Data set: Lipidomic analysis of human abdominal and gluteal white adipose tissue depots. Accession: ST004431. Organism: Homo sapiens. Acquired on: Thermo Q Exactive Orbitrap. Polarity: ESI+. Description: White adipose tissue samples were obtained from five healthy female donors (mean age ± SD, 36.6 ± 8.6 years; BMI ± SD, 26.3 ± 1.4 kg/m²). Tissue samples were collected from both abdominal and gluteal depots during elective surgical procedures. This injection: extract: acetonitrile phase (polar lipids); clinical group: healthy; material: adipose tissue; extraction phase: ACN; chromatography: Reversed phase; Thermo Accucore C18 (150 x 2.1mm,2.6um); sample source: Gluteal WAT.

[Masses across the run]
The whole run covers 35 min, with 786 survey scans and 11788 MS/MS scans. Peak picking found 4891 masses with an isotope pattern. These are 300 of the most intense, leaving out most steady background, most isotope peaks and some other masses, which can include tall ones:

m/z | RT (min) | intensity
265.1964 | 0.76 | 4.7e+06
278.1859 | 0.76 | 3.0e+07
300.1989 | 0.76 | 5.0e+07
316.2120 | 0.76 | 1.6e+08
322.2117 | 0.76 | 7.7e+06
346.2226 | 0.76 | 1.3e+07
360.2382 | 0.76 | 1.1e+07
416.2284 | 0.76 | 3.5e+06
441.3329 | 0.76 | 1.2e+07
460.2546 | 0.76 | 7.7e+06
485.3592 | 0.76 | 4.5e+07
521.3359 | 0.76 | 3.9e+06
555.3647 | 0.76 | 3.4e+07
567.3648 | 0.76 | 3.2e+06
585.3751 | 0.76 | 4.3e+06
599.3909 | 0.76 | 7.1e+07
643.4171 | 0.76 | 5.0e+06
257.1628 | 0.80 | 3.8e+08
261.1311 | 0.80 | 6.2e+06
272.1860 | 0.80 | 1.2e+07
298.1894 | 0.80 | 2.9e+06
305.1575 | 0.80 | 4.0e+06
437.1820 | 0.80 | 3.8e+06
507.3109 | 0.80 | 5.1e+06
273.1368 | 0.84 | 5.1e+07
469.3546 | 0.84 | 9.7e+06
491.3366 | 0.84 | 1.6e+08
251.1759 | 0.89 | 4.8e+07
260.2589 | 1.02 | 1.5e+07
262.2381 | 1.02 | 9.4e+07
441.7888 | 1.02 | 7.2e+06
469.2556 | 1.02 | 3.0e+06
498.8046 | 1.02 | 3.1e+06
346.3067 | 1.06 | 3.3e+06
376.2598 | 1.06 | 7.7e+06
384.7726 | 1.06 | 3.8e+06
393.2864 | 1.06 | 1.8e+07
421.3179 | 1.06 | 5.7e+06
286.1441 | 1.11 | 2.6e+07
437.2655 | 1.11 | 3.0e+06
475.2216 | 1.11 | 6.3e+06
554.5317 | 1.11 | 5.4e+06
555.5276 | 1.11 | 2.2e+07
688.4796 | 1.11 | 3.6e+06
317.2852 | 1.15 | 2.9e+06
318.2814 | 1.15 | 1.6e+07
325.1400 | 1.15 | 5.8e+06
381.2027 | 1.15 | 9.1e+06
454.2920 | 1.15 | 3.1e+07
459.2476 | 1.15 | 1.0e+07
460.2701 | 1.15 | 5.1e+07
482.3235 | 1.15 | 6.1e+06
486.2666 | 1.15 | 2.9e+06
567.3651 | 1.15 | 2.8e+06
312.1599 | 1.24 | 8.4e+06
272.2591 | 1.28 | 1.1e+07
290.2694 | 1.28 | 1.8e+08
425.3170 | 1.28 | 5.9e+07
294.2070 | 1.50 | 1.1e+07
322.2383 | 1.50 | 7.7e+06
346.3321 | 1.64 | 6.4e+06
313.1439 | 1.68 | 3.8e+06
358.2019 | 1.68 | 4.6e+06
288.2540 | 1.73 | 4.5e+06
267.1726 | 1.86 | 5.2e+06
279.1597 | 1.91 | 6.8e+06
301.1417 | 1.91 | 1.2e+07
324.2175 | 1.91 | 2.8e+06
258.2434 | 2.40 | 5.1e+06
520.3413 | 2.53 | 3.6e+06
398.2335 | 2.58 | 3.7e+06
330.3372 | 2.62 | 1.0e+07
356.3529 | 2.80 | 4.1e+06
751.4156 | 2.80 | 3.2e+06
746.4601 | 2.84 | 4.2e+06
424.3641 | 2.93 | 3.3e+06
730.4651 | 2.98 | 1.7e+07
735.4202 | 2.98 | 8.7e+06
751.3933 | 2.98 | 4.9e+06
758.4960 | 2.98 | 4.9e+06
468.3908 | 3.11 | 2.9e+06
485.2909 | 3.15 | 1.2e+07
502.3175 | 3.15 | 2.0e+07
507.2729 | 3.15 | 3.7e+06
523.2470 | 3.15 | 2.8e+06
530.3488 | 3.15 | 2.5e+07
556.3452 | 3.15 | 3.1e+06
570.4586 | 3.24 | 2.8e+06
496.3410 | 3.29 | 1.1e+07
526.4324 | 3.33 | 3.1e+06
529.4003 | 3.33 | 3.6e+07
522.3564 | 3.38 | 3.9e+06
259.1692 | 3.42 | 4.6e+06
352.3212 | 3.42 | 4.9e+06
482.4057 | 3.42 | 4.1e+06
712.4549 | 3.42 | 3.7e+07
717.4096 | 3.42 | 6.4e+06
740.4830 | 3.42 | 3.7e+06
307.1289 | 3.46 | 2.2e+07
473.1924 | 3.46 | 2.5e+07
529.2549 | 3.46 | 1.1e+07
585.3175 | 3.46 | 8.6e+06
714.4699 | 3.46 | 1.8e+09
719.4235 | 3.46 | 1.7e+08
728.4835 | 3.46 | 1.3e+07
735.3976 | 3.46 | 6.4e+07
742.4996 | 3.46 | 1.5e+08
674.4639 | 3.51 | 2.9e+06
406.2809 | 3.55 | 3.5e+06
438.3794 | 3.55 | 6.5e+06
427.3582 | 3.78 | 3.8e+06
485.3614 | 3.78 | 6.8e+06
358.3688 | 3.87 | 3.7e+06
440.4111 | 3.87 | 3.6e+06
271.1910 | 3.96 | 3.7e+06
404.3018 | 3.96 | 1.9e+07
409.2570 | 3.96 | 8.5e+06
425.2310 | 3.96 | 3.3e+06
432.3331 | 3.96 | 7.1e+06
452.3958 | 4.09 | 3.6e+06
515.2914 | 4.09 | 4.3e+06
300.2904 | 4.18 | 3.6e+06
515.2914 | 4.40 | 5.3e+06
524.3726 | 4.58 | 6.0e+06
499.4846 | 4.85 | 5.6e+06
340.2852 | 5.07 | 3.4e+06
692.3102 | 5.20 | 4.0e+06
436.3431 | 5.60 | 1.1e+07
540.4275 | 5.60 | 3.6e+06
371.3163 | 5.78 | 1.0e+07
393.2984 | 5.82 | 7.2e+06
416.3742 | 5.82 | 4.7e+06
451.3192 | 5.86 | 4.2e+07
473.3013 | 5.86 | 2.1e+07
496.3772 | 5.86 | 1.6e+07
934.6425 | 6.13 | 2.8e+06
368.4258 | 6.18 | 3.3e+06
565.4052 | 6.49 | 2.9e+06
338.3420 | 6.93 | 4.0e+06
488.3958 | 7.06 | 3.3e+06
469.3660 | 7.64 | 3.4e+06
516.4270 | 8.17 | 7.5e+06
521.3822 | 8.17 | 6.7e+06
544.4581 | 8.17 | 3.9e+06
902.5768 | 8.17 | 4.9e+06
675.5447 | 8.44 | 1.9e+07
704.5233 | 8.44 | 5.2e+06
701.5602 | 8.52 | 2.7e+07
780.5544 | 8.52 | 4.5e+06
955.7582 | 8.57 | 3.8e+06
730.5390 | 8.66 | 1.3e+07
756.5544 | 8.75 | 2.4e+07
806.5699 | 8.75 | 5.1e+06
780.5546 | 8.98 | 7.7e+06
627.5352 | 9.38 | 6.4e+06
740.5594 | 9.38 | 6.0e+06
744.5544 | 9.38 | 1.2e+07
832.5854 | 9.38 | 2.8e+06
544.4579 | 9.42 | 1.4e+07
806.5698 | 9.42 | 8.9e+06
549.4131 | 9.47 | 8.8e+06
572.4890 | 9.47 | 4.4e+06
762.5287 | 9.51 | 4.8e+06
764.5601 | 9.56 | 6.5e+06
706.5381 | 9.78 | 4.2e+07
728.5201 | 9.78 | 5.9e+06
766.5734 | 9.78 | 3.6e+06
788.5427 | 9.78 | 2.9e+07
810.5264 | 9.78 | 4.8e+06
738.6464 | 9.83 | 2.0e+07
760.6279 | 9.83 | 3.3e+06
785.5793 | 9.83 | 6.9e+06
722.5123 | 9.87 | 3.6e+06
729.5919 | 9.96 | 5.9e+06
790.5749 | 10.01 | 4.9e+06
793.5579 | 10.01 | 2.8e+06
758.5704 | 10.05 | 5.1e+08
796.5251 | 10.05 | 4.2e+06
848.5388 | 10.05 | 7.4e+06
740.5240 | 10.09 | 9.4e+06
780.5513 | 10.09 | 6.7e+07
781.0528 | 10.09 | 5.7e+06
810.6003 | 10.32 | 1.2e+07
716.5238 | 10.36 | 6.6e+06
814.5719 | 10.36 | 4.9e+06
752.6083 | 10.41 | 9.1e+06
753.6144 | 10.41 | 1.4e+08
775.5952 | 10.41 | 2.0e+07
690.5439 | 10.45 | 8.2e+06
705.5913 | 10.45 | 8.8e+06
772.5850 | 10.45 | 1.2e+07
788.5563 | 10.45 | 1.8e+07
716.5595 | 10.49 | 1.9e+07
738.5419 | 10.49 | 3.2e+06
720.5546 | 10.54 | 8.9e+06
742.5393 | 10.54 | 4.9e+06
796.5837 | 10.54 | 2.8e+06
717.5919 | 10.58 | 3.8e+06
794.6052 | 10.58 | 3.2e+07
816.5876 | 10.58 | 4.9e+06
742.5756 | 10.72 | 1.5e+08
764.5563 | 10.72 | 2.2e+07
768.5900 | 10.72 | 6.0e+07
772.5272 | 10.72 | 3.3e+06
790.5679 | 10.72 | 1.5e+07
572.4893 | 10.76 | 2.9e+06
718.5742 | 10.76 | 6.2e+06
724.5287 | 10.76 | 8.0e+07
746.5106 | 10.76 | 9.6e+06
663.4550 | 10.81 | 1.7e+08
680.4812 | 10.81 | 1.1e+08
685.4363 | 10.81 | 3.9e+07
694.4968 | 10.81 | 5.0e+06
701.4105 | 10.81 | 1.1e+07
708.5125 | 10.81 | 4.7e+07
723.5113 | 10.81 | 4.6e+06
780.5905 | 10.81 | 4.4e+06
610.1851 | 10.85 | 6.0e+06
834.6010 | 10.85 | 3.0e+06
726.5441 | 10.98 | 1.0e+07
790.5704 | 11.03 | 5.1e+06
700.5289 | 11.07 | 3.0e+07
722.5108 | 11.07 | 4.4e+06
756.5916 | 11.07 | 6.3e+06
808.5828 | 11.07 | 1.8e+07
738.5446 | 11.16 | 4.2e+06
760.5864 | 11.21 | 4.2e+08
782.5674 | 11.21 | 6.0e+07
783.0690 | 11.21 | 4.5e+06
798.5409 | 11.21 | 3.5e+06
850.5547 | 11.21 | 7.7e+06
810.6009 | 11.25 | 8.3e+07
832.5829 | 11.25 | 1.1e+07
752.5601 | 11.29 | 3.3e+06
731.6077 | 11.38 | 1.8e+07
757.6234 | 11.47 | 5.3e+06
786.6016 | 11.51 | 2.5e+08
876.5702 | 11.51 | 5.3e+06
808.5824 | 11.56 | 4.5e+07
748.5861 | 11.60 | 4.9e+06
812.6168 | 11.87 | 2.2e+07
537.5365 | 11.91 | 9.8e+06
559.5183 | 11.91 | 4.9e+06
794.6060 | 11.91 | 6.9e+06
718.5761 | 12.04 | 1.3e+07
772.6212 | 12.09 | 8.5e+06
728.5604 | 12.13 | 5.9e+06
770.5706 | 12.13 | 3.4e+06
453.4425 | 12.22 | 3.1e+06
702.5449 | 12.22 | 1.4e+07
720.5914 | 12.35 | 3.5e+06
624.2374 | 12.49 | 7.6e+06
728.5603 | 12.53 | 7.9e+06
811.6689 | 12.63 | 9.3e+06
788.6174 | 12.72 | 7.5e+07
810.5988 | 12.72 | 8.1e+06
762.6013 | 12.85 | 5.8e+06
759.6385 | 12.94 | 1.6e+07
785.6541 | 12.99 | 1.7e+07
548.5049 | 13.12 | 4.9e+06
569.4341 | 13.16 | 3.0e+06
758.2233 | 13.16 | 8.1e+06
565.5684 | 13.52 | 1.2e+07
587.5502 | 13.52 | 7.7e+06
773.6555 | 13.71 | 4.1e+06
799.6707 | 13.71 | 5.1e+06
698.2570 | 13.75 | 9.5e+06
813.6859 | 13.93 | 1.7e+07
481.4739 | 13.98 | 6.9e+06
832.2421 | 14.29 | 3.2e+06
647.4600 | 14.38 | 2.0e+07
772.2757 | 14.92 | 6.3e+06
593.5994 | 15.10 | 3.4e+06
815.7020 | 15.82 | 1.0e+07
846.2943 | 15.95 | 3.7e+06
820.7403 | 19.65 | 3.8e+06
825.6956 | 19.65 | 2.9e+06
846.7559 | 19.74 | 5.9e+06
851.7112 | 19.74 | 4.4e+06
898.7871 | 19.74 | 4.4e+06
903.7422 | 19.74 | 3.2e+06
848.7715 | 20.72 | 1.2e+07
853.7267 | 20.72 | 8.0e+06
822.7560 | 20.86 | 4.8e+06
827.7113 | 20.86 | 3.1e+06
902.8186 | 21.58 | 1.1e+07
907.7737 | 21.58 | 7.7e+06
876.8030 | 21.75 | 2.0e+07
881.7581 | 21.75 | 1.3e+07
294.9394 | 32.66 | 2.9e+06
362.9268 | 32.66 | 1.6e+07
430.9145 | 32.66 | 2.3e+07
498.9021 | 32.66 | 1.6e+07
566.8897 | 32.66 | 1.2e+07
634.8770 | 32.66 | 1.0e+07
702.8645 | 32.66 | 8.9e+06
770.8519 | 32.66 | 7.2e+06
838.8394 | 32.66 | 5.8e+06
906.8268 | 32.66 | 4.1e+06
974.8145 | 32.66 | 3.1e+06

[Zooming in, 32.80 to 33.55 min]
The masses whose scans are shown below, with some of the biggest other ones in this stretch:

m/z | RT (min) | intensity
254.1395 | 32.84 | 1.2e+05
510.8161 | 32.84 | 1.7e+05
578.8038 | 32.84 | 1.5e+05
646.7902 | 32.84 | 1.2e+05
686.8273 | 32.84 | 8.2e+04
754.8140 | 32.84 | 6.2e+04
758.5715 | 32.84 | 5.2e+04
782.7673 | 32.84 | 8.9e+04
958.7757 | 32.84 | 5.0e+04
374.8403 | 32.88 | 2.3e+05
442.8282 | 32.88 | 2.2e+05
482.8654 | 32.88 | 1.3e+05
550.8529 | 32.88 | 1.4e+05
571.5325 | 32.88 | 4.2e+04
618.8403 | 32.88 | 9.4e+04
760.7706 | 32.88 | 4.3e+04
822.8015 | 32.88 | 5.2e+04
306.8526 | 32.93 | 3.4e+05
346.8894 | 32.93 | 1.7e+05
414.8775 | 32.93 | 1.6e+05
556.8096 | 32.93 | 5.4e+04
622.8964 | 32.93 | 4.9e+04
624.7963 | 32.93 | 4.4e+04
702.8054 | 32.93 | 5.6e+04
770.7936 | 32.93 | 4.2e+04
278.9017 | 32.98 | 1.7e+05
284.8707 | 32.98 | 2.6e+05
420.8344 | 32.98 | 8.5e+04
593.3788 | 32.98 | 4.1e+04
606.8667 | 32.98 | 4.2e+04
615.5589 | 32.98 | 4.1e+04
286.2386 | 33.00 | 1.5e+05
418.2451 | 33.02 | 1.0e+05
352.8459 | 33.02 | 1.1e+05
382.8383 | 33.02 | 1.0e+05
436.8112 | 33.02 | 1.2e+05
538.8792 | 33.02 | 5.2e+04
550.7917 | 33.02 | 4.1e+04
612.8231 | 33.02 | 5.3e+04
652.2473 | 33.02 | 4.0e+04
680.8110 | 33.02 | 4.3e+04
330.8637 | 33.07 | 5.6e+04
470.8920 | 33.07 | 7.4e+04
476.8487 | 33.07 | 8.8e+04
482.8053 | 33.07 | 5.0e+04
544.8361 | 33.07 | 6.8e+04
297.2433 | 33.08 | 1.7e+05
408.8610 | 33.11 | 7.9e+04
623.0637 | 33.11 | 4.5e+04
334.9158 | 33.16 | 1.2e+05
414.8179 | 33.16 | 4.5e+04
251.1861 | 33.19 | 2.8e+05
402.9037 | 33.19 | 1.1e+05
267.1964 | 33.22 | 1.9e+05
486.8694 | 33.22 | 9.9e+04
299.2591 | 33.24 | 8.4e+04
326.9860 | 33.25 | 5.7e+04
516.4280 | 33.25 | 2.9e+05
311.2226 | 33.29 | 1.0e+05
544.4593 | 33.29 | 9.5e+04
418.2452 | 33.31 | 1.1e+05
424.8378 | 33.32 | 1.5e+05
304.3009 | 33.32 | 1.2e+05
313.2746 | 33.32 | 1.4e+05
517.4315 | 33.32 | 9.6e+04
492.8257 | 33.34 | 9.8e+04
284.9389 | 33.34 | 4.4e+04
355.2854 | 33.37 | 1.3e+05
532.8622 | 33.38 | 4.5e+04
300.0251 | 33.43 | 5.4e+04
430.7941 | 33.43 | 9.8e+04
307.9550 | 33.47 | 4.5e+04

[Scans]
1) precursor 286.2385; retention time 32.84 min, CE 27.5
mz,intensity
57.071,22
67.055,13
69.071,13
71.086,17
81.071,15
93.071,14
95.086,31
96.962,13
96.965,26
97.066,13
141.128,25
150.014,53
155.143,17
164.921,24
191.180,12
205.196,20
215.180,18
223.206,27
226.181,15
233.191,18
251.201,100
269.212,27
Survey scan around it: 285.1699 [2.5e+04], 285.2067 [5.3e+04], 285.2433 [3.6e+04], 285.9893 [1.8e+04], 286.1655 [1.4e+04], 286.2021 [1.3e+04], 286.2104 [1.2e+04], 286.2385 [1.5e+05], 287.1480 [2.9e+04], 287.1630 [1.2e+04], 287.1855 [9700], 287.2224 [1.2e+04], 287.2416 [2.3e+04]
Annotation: C16H32NO3+; most likely C16H28O3 as [M+NH4]+. No structure assigned.
Peak assignments:
57.071 = C4H9+
67.055 = C5H7+
69.071 = C5H9+
71.086 = C5H11+
81.071 = C6H9+
93.071 = C7H9+
95.086 = C7H11+ loss of C9H21NO3
97.066 = C6H9O+ loss of C10H23NO2
141.128 = C9H17O+ loss of C7H15NO2
155.143 = C10H19O+ loss of C6H13NO2
191.180 = C14H23+
205.196 = C15H25+
215.180 = C16H23+
223.206 = C15H27O+ loss of CH5NO2
226.181 = C13H24NO2+ loss of C3H8O
233.191 = C16H25O+ loss of 2 H2O + NH3
251.201 = C16H27O2+ loss of H2O + NH3
269.212 = C16H29O3+ loss of NH3

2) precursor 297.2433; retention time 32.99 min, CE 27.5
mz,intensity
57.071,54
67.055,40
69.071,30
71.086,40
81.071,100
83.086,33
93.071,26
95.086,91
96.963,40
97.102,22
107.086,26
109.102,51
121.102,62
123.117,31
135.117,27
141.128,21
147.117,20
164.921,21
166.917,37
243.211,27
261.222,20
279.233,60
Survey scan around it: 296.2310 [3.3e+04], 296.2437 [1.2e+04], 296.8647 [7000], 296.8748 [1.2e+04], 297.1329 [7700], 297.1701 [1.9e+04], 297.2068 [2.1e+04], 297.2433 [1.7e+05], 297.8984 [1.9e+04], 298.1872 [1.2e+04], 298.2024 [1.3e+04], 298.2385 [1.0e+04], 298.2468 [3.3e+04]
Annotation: Composition C18H33O3+; not identified further.
Peak assignments:
57.071 = C4H9+
67.055 = C5H7+
69.071 = C5H9+
71.086 = C5H11+
81.071 = C6H9+
83.086 = C6H11+
93.071 = C7H9+
95.086 = C7H11+
97.102 = C7H13+
107.086 = C8H11+ loss of C10H22O3
109.102 = C8H13+ loss of C10H20O3
121.102 = C9H13+ loss of C9H20O3
123.117 = C9H15+ loss of C9H18O3
135.117 = C10H15+ loss of C8H18O3
141.128 = C9H17O+ loss of C9H16O2
147.117 = C11H15+
243.211 = C18H27+ loss of 3 H2O
261.222 = C18H29O+ loss of 2 H2O
279.233 = C18H31O2+ loss of H2O

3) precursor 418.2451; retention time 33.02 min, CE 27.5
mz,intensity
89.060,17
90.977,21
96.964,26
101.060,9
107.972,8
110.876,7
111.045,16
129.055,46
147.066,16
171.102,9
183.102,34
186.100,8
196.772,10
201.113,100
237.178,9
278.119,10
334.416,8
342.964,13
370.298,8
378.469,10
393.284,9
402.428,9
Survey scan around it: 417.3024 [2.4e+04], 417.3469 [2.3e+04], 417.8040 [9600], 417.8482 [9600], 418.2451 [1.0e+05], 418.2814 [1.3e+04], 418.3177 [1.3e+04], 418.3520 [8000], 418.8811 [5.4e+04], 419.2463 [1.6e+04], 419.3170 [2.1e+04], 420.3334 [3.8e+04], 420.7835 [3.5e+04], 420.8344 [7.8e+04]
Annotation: Composition C20H36NO8+; not identified further.
Peak assignments:
89.060 = C4H9O2+
101.060 = C5H9O2+
111.045 = C6H7O2+
129.055 = C6H9O3+
147.066 = C6H11O4+
171.102 = C9H15O3+
183.102 = C10H15O3+
201.113 = C10H17O4+

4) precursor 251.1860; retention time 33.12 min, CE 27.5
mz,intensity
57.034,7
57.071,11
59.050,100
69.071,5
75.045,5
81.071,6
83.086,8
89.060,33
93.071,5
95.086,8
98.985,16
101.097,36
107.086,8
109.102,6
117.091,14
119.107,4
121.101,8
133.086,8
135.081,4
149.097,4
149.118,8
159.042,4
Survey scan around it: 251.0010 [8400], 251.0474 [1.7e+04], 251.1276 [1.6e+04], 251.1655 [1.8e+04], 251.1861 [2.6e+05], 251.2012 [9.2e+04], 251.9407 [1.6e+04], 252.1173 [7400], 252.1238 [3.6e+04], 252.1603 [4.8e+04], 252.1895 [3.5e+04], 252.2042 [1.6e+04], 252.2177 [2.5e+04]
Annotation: C12H27O5+; most likely C12H26O5 as [M+H]+. No structure assigned.
Peak assignments:
57.034 = C3H5O+
57.071 = C4H9+ loss of C8H18O5
59.050 = C3H7O+ loss of C9H20O4
69.071 = C5H9+
75.045 = C3H7O2+ loss of C9H20O3
81.071 = C6H9+
83.086 = C6H11+
89.060 = C4H9O2+ loss of C8H18O3
93.071 = C7H9+
95.086 = C7H11+
101.097 = C6H13O+ loss of C6H14O4
107.086 = C8H11+
109.102 = C8H13+
117.091 = C6H13O2+ loss of C6H14O3
119.107 = C6H15O2+ loss of C6H12O3
121.101 = C9H13+
133.086 = C6H13O3+ loss of C6H14O2
135.081 = C9H11O+
149.097 = C10H13O+
149.118 = C7H17O3+ loss of C5H10O2

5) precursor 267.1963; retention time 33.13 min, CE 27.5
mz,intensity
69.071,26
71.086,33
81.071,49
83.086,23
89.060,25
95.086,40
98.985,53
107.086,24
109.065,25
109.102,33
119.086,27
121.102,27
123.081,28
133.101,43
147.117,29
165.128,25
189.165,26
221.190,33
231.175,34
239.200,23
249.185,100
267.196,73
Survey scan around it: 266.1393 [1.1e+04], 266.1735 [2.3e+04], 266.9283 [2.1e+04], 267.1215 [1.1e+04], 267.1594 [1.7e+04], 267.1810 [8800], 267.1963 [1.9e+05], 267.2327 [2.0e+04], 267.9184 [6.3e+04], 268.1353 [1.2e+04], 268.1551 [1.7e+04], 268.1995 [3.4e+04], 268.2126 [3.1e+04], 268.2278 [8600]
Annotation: Composition C16H27O3+; not identified further.
Peak assignments:
69.071 = C5H9+ loss of C11H18O3
71.086 = C5H11+ loss of C11H16O3
81.071 = C6H9+ loss of C10H18O3
83.086 = C6H11+ loss of C10H16O3
95.086 = C7H11+ loss of C9H16O3
107.086 = C8H11+ loss of C8H16O3
109.065 = C7H9O+ loss of C9H18O2
109.102 = C8H13+ loss of C8H14O3
119.086 = C9H11+ loss of C7H16O3
121.102 = C9H13+ loss of C7H14O3
123.081 = C8H11O+ loss of C8H16O2
133.101 = C10H13+ loss of C6H14O3
147.117 = C11H15+ loss of C5H12O3
165.128 = C11H17O+ loss of C5H10O2
189.165 = C14H21+ loss of C2H6O3
221.190 = C15H25O+ loss of CH2O2
231.175 = C16H23O+ loss of 2 H2O
249.185 = C16H25O2+ loss of H2O
267.196 = precursor

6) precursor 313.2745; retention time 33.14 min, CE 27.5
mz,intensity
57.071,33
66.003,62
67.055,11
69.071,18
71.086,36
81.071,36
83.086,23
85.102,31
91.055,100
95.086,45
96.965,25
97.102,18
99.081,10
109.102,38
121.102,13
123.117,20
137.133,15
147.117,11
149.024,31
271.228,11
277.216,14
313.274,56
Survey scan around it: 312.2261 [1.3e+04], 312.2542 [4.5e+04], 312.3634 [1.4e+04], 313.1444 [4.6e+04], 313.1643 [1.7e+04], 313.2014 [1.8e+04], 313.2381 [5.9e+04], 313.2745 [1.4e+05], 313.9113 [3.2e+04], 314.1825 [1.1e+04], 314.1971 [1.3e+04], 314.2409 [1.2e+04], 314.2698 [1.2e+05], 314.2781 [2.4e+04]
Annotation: Composition C19H37O3+; not identified further. May be an in-source fragment.
Peak assignments:
57.071 = C4H9+
67.055 = C5H7+
69.071 = C5H9+
71.086 = C5H11+
81.071 = C6H9+
83.086 = C6H11+
85.102 = C6H13+
91.055 = C7H7+
95.086 = C7H11+
97.102 = C7H13+
99.081 = C6H11O+
109.102 = C8H13+
121.102 = C9H13+
123.117 = C9H15+ loss of C10H22O3
137.133 = C10H17+ loss of C9H20O3
147.117 = C11H15+
271.228 = C16H31O3+ loss of C3H6
313.274 = precursor

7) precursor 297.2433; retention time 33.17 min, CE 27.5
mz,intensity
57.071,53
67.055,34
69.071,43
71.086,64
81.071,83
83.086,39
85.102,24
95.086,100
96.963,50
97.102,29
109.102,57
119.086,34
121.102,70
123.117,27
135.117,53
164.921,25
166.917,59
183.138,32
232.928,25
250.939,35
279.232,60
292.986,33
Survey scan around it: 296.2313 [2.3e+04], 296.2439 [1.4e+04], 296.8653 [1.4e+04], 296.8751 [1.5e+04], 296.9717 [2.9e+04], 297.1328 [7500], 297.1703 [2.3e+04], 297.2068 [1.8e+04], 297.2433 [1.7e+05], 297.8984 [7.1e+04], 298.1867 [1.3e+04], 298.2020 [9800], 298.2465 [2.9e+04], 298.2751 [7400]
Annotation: Composition C18H33O3+; not identified further.
Peak assignments:
57.071 = C4H9+
67.055 = C5H7+
69.071 = C5H9+
71.086 = C5H11+
81.071 = C6H9+
83.086 = C6H11+
85.102 = C6H13+
95.086 = C7H11+
97.102 = C7H13+
109.102 = C8H13+ loss of C10H20O3
119.086 = C9H11+
121.102 = C9H13+ loss of C9H20O3
123.117 = C9H15+ loss of C9H18O3
135.117 = C10H15+ loss of C8H18O3
183.138 = C11H19O2+ loss of C7H14O
279.232 = C18H31O2+ loss of H2O

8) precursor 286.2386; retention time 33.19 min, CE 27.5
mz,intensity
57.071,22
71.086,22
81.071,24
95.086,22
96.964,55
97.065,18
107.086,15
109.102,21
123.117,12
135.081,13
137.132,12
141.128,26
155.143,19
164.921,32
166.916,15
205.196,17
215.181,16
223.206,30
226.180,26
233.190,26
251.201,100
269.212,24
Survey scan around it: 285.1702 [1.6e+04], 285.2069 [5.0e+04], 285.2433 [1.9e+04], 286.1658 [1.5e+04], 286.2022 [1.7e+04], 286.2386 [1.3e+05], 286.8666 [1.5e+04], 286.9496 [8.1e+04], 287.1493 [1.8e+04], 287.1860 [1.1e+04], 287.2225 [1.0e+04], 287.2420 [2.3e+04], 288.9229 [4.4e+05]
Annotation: Composition C16H32NO3+; not identified further.
Peak assignments:
57.071 = C4H9+
71.086 = C5H11+
81.071 = C6H9+
95.086 = C7H11+ loss of C9H21NO3
97.065 = C6H9O+ loss of C10H23NO2
107.086 = C8H11+
109.102 = C8H13+ loss of C8H19NO3
123.117 = C9H15+ loss of C7H17NO3
135.081 = C9H11O+
137.132 = C10H17+ loss of C6H15NO3
141.128 = C9H17O+ loss of C7H15NO2
155.143 = C10H19O+ loss of C6H13NO2
205.196 = C15H25+
215.181 = C16H23+
223.206 = C15H27O+ loss of CH5NO2
226.180 = C13H24NO2+ loss of C3H8O
233.190 = C16H25O+ loss of 2 H2O + NH3
251.201 = C16H27O2+ loss of H2O + NH3
269.212 = C16H29O3+ loss of NH3

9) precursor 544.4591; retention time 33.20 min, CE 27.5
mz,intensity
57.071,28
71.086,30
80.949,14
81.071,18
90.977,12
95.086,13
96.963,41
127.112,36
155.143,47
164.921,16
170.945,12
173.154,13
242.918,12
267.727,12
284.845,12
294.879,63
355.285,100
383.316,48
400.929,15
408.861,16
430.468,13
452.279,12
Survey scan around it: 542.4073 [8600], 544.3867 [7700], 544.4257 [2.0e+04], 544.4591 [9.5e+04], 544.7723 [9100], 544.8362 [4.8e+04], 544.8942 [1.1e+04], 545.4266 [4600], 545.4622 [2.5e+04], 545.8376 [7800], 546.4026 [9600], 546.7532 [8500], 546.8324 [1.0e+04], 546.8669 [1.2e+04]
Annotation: C31H62NO6+; most likely C31H58O6 as [M+NH4]+. No structure assigned. Class: Glycerolipids.
Peak assignments:
57.071 = C4H9+
71.086 = C5H11+
81.071 = C6H9+
95.086 = C7H11+
127.112 = C8H15O+
155.143 = C10H19O+
173.154 = C10H21O2+
355.285 = C21H39O4+ loss of C10H23NO2
383.316 = C23H43O4+ loss of C8H19NO2

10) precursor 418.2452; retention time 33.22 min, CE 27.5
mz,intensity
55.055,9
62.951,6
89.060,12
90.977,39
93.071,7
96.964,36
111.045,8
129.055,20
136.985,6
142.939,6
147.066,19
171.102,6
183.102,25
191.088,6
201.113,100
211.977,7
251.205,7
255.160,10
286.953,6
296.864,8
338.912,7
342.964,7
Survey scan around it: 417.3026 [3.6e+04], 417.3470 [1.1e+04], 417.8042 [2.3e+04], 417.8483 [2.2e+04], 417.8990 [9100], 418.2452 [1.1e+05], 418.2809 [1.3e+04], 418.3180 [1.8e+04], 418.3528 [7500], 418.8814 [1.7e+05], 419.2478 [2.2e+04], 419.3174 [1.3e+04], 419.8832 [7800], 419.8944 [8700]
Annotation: Composition C20H36NO8+; not identified further.
Peak assignments:
55.055 = C4H7+
89.060 = C4H9O2+
93.071 = C7H9+
111.045 = C6H7O2+
129.055 = C6H9O3+
147.066 = C6H11O4+
171.102 = C9H15O3+
183.102 = C10H15O3+
201.113 = C10H17O4+
255.160 = C14H23O4+ loss of C6H13NO4

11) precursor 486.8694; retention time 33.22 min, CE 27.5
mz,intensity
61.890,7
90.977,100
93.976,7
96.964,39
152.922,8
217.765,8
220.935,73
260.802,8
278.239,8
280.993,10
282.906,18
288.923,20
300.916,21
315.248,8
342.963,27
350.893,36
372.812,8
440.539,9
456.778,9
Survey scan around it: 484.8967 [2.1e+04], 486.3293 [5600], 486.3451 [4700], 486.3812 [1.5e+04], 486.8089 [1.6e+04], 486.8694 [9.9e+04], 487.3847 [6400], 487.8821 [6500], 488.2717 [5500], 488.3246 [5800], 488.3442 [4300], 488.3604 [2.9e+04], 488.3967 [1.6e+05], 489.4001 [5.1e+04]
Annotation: Reads as inorganic or metal-containing ion.

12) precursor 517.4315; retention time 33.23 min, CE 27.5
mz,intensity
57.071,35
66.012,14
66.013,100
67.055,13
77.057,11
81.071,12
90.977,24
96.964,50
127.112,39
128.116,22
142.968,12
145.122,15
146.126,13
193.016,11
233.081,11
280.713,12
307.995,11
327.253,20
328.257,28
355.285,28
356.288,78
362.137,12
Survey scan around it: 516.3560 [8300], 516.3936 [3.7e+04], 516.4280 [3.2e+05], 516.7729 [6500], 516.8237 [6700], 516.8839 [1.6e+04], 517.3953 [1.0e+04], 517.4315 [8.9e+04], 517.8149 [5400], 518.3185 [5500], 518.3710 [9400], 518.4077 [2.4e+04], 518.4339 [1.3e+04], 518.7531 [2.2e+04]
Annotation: Composition C29H58NO6+; not identified further. What was isolated is the M+1 isotope of that ion.

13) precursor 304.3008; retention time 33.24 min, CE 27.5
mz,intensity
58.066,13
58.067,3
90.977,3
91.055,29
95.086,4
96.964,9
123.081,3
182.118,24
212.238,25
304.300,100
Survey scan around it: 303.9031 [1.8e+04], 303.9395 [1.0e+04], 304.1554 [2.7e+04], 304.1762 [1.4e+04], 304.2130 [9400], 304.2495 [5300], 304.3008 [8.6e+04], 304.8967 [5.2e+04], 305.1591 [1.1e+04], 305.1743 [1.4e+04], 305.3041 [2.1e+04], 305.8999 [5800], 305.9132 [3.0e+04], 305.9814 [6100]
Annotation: [M]+ of C21H38N: Benzododecinium, CCCCCCCCCCCC[N+](C)(C)Cc1ccccc1, or an isomer much like it. Class: Benzene and substituted derivatives.
Peak assignments:
58.066 = C3H8N+
91.055 = C7H7+
95.086 = C7H11+
212.238 = C14H30N+ loss of C7H8
304.300 = precursor

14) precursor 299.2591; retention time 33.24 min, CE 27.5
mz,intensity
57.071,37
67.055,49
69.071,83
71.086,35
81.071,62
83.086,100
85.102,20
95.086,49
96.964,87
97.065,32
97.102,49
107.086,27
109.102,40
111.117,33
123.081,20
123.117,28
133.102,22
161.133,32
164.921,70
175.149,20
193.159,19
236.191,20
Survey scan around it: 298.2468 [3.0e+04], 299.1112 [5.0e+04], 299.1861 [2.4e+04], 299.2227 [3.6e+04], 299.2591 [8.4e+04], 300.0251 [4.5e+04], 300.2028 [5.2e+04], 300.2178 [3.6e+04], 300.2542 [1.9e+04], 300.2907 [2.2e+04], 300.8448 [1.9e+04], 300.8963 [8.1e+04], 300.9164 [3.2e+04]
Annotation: Probably FA 18:1;O, C18H34O3, as [M+H]+. The spectrum may be mixed.
Peak assignments:
57.071 = C4H9+
67.055 = C5H7+
69.071 = C5H9+
71.086 = C5H11+
81.071 = C6H9+
83.086 = C6H11+
85.102 = C6H13+
95.086 = C7H11+
97.065 = C6H9O+
97.102 = C7H13+
107.086 = C8H11+
109.102 = C8H13+ loss of C10H22O3
111.117 = C8H15+ loss of C10H20O3
123.081 = C8H11O+
123.117 = C9H15+ loss of C9H20O3
133.102 = C10H13+
161.133 = C12H17+

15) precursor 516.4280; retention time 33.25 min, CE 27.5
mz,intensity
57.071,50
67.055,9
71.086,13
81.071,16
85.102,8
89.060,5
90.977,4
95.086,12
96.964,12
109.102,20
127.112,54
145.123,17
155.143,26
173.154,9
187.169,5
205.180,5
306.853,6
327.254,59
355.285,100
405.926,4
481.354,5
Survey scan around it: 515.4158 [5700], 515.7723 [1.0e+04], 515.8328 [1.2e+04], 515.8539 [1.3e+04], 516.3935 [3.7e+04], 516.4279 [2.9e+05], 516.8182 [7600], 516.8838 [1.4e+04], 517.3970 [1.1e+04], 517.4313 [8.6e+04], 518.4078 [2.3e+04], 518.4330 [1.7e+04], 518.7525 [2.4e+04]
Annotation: C29H58NO6+; most likely C29H54O6 as [M+NH4]+. No structure assigned. Class: Glycerolipids.
Peak assignments:
57.071 = C4H9+
67.055 = C5H7+
71.086 = C5H11+
81.071 = C6H9+
85.102 = C6H13+
95.086 = C7H11+
109.102 = C8H13+
127.112 = C8H15O+
145.123 = C8H17O2+
155.143 = C10H19O+
173.154 = C10H21O2+
187.169 = C11H23O2+
205.180 = C11H25O3+
327.254 = C19H35O4+ loss of C10H23NO2
355.285 = C21H39O4+ loss of C8H19NO2

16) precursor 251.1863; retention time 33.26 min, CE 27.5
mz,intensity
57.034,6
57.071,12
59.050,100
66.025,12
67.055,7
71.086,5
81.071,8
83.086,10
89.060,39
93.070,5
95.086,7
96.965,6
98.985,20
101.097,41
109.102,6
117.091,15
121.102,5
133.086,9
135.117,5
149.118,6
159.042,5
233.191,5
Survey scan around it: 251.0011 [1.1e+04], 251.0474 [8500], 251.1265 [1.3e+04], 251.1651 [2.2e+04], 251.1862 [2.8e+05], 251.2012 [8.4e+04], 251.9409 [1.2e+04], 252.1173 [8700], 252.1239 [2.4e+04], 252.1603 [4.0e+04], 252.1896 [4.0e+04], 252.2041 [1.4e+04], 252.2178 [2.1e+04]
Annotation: C12H27O5+; most likely C12H26O5 as [M+H]+. No structure assigned.
Peak assignments:
57.034 = C3H5O+
57.071 = C4H9+ loss of C8H18O5
59.050 = C3H7O+ loss of C9H20O4
67.055 = C5H7+
71.086 = C5H11+ loss of C7H16O5
81.071 = C6H9+
83.086 = C6H11+
89.060 = C4H9O2+ loss of C8H18O3
93.070 = C7H9+
95.086 = C7H11+
101.097 = C6H13O+ loss of C6H14O4
109.102 = C8H13+
117.091 = C6H13O2+ loss of C6H14O3
121.102 = C9H13+
133.086 = C6H13O3+ loss of C6H14O2
135.117 = C10H15+
149.118 = C7H17O3+ loss of C5H10O2

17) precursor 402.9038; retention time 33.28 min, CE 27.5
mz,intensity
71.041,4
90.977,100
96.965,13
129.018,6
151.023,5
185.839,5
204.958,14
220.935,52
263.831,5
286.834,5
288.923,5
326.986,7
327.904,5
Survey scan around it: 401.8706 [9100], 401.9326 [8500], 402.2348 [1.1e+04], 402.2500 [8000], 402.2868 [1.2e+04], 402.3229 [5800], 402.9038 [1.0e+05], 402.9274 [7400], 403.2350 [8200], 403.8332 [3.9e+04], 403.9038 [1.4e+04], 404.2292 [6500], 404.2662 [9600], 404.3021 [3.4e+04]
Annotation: Reads as inorganic or metal-containing ion.

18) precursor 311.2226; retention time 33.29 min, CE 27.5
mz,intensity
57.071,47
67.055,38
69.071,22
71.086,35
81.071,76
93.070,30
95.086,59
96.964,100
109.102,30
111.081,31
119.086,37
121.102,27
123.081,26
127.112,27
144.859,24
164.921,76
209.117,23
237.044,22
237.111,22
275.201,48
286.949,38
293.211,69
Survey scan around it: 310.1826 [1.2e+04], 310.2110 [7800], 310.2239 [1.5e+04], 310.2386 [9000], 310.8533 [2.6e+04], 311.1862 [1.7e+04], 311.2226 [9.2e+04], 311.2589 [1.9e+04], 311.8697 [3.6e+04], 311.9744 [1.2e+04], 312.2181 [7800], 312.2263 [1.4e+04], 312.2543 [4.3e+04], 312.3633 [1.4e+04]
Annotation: Ion formula probably C18H31O4+. The spectrum may be mixed.
Peak assignments:
57.071 = C4H9+
67.055 = C5H7+
69.071 = C5H9+
71.086 = C5H11+
81.071 = C6H9+
93.070 = C7H9+
95.086 = C7H11+
109.102 = C8H13+
111.081 = C7H11O+
119.086 = C9H11+ loss of C9H20O4
121.102 = C9H13+ loss of C9H18O4
123.081 = C8H11O+ loss of C10H20O3
127.112 = C8H15O+ loss of C10H16O3
209.117 = C12H17O3+ loss of C6H14O
275.201 = C18H27O2+ loss of 2 H2O
293.211 = C18H29O3+ loss of H2O

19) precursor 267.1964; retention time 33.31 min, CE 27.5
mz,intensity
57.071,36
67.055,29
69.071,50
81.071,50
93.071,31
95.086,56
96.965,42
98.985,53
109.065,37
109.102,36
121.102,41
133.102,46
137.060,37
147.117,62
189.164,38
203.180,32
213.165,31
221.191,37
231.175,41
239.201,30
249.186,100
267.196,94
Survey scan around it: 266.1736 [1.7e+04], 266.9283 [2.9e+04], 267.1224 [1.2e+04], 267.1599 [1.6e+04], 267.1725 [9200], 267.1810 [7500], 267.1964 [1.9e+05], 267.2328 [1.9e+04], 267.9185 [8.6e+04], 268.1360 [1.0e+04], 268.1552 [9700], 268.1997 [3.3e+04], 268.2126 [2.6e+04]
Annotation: Ion formula probably C16H27O3+.
Peak assignments:
57.071 = C4H9+
67.055 = C5H7+
69.071 = C5H9+ loss of C11H18O3
81.071 = C6H9+ loss of C10H18O3
93.071 = C7H9+ loss of C9H18O3
95.086 = C7H11+ loss of C9H16O3
109.065 = C7H9O+ loss of C9H18O2
109.102 = C8H13+ loss of C8H14O3
121.102 = C9H13+ loss of C7H14O3
133.102 = C10H13+ loss of C6H14O3
137.060 = C8H9O2+ loss of C8H18O
147.117 = C11H15+ loss of C5H12O3
189.164 = C14H21+ loss of C2H6O3
203.180 = C15H23+ loss of CH2O2 + H2O
213.165 = C16H21+ loss of 3 H2O
221.191 = C15H25O+ loss of CH2O2
231.175 = C16H23O+ loss of 2 H2O
239.201 = C15H27O2+ loss of CO
249.186 = C16H25O2+ loss of H2O
267.196 = precursor

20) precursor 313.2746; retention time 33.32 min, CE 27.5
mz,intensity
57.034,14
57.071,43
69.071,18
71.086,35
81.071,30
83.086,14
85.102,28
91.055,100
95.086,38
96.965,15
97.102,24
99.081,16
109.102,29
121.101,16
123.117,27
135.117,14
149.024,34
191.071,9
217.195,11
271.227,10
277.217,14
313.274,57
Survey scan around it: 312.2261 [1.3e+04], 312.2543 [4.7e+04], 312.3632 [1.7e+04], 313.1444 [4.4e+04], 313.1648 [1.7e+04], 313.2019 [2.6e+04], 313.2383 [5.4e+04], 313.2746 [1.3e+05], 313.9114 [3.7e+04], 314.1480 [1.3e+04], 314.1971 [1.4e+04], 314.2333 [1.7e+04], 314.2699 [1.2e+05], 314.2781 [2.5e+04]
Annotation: Composition C19H37O3+; not identified further. Class: Glycerolipids. May be an in-source fragment.
Peak assignments:
57.034 = C3H5O+
57.071 = C4H9+
69.071 = C5H9+
71.086 = C5H11+
81.071 = C6H9+
83.086 = C6H11+
85.102 = C6H13+
91.055 = C7H7+
95.086 = C7H11+
97.102 = C7H13+
99.081 = C6H11O+
109.102 = C8H13+
121.101 = C9H13+
123.117 = C9H15+ loss of C10H22O3
135.117 = C10H15+
217.195 = C16H25+
313.274 = precursor

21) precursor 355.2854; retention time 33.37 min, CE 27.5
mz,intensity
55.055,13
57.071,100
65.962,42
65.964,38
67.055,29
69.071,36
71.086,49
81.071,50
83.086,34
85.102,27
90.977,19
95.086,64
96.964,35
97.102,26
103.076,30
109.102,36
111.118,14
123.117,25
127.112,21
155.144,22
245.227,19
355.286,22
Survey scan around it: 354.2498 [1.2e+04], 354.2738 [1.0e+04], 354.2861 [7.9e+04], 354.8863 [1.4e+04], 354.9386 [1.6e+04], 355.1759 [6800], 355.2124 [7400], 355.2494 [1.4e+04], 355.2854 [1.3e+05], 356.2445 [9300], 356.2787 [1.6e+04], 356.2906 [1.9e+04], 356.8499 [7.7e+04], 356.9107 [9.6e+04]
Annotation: Composition C21H39O4+; not identified further. May be an in-source fragment.
Peak assignments:
55.055 = C4H7+
57.071 = C4H9+
67.055 = C5H7+
69.071 = C5H9+
71.086 = C5H11+
81.071 = C6H9+
83.086 = C6H11+
85.102 = C6H13+
95.086 = C7H11+
97.102 = C7H13+
103.076 = C5H11O2+
109.102 = C8H13+
111.118 = C8H15+
123.117 = C9H15+
127.112 = C8H15O+
155.144 = C10H19O+
245.227 = C18H29+
355.286 = precursor

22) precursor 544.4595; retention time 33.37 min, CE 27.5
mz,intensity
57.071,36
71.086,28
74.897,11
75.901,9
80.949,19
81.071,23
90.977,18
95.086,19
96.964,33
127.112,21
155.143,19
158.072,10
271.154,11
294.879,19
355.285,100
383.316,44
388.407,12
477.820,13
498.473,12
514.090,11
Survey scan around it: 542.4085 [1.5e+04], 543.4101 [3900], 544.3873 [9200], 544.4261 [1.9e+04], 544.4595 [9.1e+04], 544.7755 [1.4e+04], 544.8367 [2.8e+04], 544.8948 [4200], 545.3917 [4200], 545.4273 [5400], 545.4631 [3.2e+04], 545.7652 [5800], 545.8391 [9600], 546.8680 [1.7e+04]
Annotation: C31H62NO6+; most likely C31H58O6 as [M+NH4]+. No structure assigned. Class: Glycerolipids.
Peak assignments:
57.071 = C4H9+
71.086 = C5H11+
81.071 = C6H9+
95.086 = C7H11+
127.112 = C8H15O+
155.143 = C10H19O+
158.072 = C11H10O+•
355.285 = C21H39O4+ loss of C10H23NO2
383.316 = C23H43O4+ loss of C8H19NO2

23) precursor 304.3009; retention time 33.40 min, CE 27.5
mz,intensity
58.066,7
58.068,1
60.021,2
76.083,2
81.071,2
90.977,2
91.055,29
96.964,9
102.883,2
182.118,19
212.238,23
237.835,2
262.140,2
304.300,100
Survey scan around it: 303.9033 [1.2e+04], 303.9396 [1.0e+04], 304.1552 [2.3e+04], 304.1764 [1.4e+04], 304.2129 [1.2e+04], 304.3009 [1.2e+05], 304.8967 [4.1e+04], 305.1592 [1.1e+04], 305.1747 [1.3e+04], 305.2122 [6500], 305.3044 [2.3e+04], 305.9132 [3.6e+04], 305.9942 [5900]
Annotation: [M]+ of C21H38N: Benzododecinium, CCCCCCCCCCCC[N+](C)(C)Cc1ccccc1, or an isomer much like it. Class: Benzene and substituted derivatives.
Peak assignments:
58.066 = C3H8N+
81.071 = C6H9+
91.055 = C7H7+
212.238 = C14H30N+ loss of C7H8
304.300 = precursor

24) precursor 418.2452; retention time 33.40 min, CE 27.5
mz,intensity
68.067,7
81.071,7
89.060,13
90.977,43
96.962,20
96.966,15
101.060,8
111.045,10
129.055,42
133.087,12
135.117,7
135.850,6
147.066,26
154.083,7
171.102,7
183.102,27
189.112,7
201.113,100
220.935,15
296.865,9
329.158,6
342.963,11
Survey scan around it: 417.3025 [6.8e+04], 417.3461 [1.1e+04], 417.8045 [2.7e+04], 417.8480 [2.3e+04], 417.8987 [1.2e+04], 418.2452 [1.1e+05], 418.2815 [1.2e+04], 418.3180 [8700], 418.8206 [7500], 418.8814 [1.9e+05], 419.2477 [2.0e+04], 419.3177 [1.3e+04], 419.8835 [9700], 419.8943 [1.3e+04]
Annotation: Composition C20H36NO8+; not identified further.
Peak assignments:
81.071 = C6H9+
89.060 = C4H9O2+
101.060 = C5H9O2+
111.045 = C6H7O2+
129.055 = C6H9O3+
133.087 = C6H13O3+
135.117 = C10H15+
147.066 = C6H11O4+
171.102 = C9H15O3+
183.102 = C10H15O3+
189.112 = C9H17O4+
201.113 = C10H17O4+

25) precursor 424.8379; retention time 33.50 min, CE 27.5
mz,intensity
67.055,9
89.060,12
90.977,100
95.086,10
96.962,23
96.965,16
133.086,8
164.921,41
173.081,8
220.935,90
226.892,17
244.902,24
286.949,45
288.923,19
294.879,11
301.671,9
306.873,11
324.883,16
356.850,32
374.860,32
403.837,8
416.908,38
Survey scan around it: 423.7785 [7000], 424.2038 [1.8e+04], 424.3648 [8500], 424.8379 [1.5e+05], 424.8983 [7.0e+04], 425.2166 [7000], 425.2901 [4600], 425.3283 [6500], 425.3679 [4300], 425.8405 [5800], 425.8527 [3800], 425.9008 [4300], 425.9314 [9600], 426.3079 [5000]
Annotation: Reads as inorganic or metal-containing ion.

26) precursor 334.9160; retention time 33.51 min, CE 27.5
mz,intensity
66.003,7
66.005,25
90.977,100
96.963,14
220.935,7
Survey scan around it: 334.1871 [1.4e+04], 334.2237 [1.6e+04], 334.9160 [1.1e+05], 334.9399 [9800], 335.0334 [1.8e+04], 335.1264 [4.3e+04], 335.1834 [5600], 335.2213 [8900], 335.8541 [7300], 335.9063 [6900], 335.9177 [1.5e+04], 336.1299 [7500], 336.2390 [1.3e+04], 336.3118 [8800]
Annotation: Reads as inorganic or metal-containing ion.

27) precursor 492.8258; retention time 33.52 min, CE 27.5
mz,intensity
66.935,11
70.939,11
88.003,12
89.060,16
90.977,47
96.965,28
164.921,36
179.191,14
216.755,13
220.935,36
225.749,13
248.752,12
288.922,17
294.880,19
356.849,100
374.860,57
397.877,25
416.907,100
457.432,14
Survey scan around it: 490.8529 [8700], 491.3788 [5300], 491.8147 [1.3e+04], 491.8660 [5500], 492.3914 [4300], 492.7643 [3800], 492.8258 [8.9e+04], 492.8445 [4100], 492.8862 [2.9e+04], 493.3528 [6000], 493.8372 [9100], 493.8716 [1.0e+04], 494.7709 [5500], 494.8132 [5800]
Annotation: Reads as inorganic or metal-containing ion.

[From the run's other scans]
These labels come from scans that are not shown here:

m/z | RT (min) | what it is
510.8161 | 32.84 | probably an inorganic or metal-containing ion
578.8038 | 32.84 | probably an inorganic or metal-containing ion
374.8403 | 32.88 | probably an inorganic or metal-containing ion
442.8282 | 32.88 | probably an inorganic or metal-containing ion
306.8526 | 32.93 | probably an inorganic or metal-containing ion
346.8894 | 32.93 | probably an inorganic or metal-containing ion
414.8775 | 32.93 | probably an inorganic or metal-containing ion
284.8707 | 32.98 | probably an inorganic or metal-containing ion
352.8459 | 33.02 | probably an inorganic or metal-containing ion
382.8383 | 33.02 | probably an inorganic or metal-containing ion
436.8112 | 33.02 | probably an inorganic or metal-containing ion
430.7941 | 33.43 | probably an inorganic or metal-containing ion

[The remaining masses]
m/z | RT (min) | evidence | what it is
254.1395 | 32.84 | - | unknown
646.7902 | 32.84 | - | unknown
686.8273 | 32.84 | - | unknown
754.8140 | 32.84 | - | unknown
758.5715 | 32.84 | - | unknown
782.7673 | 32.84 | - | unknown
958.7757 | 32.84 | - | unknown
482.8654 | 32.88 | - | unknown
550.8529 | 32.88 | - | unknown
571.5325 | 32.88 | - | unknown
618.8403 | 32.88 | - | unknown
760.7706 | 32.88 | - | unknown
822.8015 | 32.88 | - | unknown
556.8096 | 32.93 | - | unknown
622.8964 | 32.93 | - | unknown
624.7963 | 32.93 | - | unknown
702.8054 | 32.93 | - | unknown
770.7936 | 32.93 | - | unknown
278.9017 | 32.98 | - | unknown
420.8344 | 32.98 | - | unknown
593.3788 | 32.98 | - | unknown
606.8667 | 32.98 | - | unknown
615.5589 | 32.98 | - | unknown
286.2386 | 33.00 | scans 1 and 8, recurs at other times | probably C16H28O3 [M+NH4]+ (perhaps background, or a peak's tail)
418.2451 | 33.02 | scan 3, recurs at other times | C20H36NO8+ (perhaps background, or a peak's tail)
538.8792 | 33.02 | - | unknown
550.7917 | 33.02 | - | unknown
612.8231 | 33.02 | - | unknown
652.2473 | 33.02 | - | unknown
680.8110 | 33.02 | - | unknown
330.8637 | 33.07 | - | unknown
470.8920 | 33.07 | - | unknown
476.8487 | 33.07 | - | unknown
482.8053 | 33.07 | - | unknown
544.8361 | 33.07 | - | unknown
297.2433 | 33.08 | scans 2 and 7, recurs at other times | C18H33O3+ (perhaps background, or a peak's tail)
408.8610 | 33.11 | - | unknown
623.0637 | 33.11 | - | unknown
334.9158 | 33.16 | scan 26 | probably an inorganic or metal-containing ion
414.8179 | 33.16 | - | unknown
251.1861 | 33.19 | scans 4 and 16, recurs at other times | probably C12H26O5 [M+H]+ (perhaps background, or a peak's tail)
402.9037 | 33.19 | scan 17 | probably an inorganic or metal-containing ion
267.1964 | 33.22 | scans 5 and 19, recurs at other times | C16H27O3+ (perhaps background, or a peak's tail)
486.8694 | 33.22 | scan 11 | probably an inorganic or metal-containing ion
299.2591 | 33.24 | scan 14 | likely FA 18:1;O, C18H34O3 [M+H]+ (the spectrum may be mixed)
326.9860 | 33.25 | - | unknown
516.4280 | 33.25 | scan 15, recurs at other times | probably C29H54O6 [M+NH4]+ (perhaps background, or a peak's tail)
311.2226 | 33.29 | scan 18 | tentatively C18H31O4+ (the spectrum may be mixed)
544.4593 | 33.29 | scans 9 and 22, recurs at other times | probably C31H58O6 [M+NH4]+ (perhaps background, or a peak's tail)
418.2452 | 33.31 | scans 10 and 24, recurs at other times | C20H36NO8+ (perhaps background, or a peak's tail)
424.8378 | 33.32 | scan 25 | probably an inorganic or metal-containing ion
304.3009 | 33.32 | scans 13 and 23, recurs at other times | Benzododecinium or an isomer, C21H38N [M]+, usually a lab contaminant (perhaps background, or a peak's tail)
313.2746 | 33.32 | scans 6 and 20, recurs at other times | C19H37O3+ (perhaps background, or a peak's tail)
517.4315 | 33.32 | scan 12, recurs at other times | perhaps an isotope peak of C29H58NO6+ (perhaps background, or a peak's tail)
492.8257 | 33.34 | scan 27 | probably an inorganic or metal-containing ion
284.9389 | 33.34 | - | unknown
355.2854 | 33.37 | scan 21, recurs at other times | C21H39O4+ (perhaps background, or a peak's tail)
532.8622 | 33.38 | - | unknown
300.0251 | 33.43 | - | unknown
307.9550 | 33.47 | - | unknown